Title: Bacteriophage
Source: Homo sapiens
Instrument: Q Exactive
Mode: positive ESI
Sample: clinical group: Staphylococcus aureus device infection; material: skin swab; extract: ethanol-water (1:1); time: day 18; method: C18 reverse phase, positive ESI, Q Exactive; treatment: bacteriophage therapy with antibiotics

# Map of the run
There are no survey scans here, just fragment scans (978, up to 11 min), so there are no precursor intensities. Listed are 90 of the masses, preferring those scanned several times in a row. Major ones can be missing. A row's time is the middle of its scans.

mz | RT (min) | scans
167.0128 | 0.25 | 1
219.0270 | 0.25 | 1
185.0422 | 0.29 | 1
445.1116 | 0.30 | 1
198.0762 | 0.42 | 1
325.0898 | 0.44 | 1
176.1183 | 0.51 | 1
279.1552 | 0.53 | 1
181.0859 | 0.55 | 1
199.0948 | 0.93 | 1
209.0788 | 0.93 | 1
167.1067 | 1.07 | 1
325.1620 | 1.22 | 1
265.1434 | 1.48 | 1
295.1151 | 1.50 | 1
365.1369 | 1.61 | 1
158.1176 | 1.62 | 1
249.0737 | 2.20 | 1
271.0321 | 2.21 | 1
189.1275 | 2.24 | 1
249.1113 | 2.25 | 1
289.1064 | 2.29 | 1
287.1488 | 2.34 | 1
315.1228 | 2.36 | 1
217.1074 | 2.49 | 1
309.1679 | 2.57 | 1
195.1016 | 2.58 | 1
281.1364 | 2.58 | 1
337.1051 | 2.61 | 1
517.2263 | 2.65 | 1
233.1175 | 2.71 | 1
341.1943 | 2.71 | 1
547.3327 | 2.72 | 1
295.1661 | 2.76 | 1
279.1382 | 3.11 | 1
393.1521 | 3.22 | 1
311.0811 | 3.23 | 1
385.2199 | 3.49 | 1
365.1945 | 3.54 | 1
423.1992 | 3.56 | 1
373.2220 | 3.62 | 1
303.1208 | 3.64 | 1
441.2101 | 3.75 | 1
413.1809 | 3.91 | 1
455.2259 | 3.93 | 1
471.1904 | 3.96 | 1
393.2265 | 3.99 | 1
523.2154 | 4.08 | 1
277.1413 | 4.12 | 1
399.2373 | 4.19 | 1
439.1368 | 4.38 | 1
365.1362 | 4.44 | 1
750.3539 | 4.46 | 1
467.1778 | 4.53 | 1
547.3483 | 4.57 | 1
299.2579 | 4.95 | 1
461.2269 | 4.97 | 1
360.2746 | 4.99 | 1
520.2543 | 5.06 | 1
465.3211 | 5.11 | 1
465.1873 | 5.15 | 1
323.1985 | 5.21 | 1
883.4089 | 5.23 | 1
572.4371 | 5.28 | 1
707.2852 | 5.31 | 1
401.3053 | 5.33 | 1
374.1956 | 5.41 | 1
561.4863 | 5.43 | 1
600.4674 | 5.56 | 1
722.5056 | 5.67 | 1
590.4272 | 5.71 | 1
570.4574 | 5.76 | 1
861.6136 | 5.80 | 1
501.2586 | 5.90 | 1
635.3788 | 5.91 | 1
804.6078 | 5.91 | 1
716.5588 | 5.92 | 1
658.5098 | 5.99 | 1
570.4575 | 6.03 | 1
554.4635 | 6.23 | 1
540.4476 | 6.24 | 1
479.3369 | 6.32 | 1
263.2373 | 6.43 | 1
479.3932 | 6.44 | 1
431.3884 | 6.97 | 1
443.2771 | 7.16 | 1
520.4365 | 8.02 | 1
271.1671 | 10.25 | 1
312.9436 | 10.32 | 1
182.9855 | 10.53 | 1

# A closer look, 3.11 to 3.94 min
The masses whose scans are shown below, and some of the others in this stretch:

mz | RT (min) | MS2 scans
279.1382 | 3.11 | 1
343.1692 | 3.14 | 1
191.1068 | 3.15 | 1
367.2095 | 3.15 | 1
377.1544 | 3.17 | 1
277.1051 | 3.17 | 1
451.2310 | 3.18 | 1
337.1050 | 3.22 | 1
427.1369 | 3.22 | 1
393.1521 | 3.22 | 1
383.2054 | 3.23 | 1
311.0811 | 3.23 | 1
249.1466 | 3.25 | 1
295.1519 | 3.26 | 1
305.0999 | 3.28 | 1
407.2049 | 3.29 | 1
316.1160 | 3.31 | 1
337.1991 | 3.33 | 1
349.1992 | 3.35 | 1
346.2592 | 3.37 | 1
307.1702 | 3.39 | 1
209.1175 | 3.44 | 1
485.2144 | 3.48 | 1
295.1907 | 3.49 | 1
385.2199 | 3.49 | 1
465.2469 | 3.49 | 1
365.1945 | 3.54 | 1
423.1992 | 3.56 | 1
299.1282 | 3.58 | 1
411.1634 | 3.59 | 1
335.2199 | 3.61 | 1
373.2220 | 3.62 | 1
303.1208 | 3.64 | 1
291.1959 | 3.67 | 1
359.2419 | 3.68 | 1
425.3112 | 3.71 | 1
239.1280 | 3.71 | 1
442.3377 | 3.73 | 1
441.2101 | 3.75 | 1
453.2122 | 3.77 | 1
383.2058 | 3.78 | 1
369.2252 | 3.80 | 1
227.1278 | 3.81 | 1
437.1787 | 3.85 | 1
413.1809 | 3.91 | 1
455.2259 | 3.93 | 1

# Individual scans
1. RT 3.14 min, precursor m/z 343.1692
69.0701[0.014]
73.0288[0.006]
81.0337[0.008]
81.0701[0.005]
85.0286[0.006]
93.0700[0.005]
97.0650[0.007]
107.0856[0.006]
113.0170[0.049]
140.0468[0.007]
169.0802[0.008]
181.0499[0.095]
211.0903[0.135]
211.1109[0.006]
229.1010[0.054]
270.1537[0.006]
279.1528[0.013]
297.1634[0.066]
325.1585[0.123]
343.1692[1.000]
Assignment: Precursor loses H2O to 325.1585, CH2O2 to 297.1634. Assigned product ions: 325.1585 C16H25N2O3S+, 211.0903 C10H15N2OS+. Ion formula probably C16H27N2O4S+.

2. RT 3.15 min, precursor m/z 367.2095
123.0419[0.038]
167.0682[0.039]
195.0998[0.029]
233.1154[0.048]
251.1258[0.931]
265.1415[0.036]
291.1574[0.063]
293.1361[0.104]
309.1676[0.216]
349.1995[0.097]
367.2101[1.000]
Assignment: Precursor loses H2O to 349.1995. Fragments: 349.1995 C18H30NaO5+, 309.1676 C15H26NaO5+, 293.1361 C14H22NaO5+, 291.1574 C15H24NaO4+, 251.1258 C12H20NaO4+, 233.1154 C12H18NaO3+. Likely formula C18H32O6 ([M+Na]+, ion C18H32NaO6+).

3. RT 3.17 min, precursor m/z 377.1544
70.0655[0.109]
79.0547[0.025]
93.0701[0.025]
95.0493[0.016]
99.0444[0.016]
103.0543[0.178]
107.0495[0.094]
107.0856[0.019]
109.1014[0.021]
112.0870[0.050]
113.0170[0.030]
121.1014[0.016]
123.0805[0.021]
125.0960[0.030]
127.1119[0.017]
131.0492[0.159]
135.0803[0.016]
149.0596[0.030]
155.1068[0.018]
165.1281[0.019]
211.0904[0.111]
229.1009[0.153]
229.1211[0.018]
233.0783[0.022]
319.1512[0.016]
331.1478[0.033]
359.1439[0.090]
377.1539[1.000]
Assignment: Precursor loses H2O to 359.1439. Small ions: 125.0960 C8H13O+, 112.0870 C5H10N3+, 107.0495 C7H7O+, 103.0543 C8H7+, 70.0655 C4H8N+. Often a marker: 70.0655 (proline immonium); isomers are possible. Tentative formulas, best first: C19H25N2O4S+, score 0.24. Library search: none.

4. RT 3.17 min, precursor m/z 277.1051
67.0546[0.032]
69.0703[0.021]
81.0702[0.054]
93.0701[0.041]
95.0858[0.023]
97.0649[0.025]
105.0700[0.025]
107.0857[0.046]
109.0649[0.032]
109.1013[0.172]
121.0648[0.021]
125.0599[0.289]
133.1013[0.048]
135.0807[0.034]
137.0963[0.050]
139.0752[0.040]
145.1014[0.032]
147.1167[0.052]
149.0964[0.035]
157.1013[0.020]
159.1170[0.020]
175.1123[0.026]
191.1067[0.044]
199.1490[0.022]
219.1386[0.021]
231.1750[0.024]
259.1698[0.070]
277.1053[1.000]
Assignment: Assigned ions: 147.1167 C11H15+, 125.0599 C7H9O2+, 109.1013 C8H13+, 81.0702 C6H9+. Likely formula C13H18O5 ([M+Na]+, ion C13H18NaO5+).

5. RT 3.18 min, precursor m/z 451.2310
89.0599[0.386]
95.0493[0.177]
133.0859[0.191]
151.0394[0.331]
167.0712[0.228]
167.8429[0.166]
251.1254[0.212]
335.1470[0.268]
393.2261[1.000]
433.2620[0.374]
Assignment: Ion formula probably C22H36NaO8+. A better scan would help confirm this.

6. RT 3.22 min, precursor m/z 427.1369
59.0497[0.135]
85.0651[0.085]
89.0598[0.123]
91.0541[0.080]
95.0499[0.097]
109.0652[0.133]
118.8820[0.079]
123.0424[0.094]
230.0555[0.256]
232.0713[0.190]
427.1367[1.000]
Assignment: Peaks explained: 109.0652 C7H9O+, 89.0598 C4H9O2+, 59.0497 C3H7O+. Ion formula probably C21H24NaO8+.
Possible structures for C21H24O8 [M+Na]+ (probability): armaosigenin, COc1cc(C(O)C(CO)Oc2c(OC)cc(C=CC=O)cc2OC)ccc1O, p=11% | none of these, p=89%

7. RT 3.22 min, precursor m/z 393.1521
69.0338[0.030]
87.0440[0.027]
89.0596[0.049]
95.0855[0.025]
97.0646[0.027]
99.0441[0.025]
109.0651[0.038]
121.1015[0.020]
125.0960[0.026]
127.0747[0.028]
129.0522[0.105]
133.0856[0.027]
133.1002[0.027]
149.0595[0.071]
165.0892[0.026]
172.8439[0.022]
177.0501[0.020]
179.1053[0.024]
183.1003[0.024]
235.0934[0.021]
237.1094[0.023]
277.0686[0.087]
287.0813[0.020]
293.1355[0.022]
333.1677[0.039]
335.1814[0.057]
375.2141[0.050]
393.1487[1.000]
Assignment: Small ions: 109.0651 C7H9O+, 97.0646 C6H9O+, 89.0596 C4H9O2+, 87.0440 C4H7O2+, 69.0338 C4H5O+. Often a marker: 89.0596 (polyethylene glycol unit); isomers are possible. No formula scored well. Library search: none.

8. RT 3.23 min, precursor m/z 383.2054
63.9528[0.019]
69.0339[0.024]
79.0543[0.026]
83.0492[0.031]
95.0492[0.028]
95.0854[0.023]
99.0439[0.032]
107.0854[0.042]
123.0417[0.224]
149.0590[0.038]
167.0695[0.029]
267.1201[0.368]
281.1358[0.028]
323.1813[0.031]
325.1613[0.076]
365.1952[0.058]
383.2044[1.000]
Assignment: Precursor loses H2O to 365.1952. Ion formula probably C18H32NaO7+. A better scan would help confirm this.
Possible structures for C18H32O7 [M+Na]+ (probability): Tributyl citrate, CCCCOC(=O)CC(O)(CC(=O)OCCCC)C(=O)OCCCC, p=40% | none of these, p=60%

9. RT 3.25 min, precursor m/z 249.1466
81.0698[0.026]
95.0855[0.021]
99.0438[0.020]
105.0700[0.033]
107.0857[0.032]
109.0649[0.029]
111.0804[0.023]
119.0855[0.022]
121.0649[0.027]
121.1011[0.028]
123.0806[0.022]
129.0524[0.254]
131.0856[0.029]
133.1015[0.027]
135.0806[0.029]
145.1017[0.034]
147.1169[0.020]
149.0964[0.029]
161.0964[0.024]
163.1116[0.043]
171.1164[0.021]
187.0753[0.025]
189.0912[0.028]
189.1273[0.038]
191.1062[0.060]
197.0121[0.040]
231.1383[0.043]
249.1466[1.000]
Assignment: Small ions: 163.1116 C11H15O+, 121.1011 C9H13+, 109.0649 C7H9O+, 107.0857 C8H11+, 81.0698 C6H9+. No formula scored well. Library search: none.

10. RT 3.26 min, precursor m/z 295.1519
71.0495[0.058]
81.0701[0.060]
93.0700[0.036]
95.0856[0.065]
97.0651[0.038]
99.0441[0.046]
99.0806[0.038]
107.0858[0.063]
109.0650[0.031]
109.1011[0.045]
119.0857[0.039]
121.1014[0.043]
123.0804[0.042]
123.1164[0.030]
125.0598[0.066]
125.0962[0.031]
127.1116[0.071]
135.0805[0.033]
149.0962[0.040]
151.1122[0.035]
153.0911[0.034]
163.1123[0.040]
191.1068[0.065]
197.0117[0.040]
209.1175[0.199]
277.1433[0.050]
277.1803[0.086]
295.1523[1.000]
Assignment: Ion formula probably C14H24NaO5+. The call may need more than this one scan.

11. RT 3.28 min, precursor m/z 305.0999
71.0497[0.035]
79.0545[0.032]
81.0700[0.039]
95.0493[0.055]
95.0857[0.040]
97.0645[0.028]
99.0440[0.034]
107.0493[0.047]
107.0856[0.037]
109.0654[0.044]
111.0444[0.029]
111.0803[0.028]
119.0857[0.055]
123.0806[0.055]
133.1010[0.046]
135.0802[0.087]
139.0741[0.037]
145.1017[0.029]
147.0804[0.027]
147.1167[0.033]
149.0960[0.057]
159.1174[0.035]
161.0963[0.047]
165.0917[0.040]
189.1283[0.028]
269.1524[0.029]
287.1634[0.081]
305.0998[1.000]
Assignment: Ion formula probably C14H18NaO6+. A better scan would help confirm this.
Possible structures for C14H18O6 [M+Na]+ (probability): diethyl 2,5-dioxobicyclo[2.2.2]octane-1,4-dicarboxylate, CCOC(=O)C12CCC(C(=O)OCC)(CC1=O)C(=O)C2, p=22% | none of these, p=78%

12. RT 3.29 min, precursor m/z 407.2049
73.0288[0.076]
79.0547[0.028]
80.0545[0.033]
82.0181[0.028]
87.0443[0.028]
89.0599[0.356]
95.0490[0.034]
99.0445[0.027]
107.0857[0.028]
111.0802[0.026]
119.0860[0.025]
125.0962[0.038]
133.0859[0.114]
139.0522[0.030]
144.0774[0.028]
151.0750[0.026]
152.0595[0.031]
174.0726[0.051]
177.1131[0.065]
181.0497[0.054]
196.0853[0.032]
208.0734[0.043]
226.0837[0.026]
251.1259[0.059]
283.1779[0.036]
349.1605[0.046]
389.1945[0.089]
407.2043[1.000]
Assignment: Precursor loses H2O to 389.1945. Assigned product ions: 389.1945 C20H30NaO6+, 133.0859 C6H13O3+, 89.0599 C4H9O2+, 73.0288 C3H5O2+. Ion formula probably C20H32NaO7+.

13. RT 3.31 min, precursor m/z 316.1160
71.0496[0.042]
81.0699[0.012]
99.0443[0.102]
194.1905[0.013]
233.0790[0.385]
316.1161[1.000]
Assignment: Tentative formulas, best first: C10H23NO8P+, score 0.73; C15H19NNaO5+, score 0.10. Assuming C10H23NO8P+: fragment formulas: 233.0790 C6H18O7P+, 99.0443 C5H7O2+, 71.0496 C4H7O+. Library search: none.

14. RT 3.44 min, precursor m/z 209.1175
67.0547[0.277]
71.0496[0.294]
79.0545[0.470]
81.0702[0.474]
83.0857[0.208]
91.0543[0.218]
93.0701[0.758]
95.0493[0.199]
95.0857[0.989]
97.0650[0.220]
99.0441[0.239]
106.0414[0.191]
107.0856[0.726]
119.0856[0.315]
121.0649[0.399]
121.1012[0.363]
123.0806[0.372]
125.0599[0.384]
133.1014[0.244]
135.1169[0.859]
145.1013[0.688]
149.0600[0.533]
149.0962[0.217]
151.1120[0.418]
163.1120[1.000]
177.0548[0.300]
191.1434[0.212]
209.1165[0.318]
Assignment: Fragment formulas: 163.1120 C11H15O+, 95.0857 C7H11+. Composition C12H17O3+; not identified further.

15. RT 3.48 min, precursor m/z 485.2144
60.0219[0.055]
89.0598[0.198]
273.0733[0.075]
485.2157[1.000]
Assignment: Fragment formulas: 273.0733 C13H14NaO5+, 89.0598 C4H9O2+. Composition C25H34NaO8+; not identified further.

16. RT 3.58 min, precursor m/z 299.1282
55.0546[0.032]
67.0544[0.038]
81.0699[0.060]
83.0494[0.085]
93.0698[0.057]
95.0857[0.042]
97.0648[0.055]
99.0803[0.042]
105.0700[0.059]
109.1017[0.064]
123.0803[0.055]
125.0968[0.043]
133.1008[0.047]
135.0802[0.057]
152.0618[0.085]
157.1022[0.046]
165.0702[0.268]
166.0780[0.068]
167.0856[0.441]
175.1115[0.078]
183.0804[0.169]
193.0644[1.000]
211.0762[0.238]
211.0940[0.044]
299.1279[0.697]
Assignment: Fragment formulas: 193.0644 C14H9O+, 167.0856 C13H11+. Likely formula C18H18O4 ([M+H]+, ion C18H19O4+).

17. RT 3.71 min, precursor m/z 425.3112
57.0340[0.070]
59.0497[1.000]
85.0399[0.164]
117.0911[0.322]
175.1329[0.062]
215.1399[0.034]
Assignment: Assigned ions: 175.1329 C9H19O3+, 117.0911 C6H13O2+, 59.0497 C3H7O+, 57.0340 C3H5O+. Putatively PPG (7) (C21H44O8, [M+H]+): CC(COC(C)COC(C)COC(C)COC(C)COC(C)CO)OCC(C)O

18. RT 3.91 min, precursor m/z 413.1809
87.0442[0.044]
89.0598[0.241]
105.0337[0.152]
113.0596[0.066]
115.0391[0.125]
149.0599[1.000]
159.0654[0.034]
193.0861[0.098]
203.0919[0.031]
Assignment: Fragments: 193.0861 C11H13O3+, 149.0599 C9H9O2+, 115.0391 C5H7O3+, 113.0596 C6H9O2+, 105.0337 C7H5O+, 89.0598 C4H9O2+. Likely formula C20H28O9 ([M+H]+, ion C20H29O9+). Class: Benzene and substituted derivatives.

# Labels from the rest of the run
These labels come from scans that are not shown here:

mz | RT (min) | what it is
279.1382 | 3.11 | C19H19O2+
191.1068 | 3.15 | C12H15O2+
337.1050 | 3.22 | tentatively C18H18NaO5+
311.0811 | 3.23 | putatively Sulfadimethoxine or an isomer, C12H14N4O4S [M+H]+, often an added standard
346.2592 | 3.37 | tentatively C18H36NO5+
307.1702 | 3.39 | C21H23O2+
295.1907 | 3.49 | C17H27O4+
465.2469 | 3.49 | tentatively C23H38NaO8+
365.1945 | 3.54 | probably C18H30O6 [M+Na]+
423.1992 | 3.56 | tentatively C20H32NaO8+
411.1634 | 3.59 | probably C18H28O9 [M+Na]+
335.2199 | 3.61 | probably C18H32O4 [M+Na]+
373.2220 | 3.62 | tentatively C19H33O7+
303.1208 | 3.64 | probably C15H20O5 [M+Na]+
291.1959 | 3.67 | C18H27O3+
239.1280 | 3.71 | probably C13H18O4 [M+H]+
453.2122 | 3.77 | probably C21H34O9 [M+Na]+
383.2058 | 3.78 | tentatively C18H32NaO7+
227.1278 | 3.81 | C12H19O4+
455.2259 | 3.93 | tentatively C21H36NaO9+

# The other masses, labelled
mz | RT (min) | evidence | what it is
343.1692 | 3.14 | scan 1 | tentatively C16H27N2O4S+
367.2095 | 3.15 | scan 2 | probably C18H32O6 [M+Na]+
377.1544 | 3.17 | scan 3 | unassigned
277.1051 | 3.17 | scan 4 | probably C13H18O5 [M+Na]+
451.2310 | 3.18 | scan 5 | tentatively C22H36NaO8+
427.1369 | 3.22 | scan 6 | tentatively C21H24NaO8+
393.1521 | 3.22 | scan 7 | unassigned
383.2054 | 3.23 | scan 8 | tentatively C18H32NaO7+
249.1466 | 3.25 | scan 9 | unassigned
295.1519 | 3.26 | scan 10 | tentatively C14H24NaO5+
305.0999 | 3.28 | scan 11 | tentatively C14H18NaO6+
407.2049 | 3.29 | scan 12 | tentatively C20H32NaO7+
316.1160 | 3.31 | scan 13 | unassigned
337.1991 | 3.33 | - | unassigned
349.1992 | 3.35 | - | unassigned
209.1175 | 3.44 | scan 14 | C12H17O3+
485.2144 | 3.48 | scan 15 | C25H34NaO8+
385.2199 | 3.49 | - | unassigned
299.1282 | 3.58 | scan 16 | probably C18H18O4 [M+H]+
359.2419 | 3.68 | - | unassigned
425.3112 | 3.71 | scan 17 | putatively PPG (7), C21H44O8 [M+H]+, usually a lab contaminant
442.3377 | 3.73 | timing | probably [M+NH4]+ of the molecule that gives 425.3112 (putatively PPG (7)), usually a lab contaminant
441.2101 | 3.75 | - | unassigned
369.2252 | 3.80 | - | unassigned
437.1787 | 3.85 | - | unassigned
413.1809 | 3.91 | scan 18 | probably C20H28O9 [M+H]+

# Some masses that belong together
- At 3.71 min, 2 masses probably come from one molecule, putatively PPG (7) (C21H44O8), usually a lab contaminant: 425.3112 [M+H]+ and 442.3377 [M+NH4]+.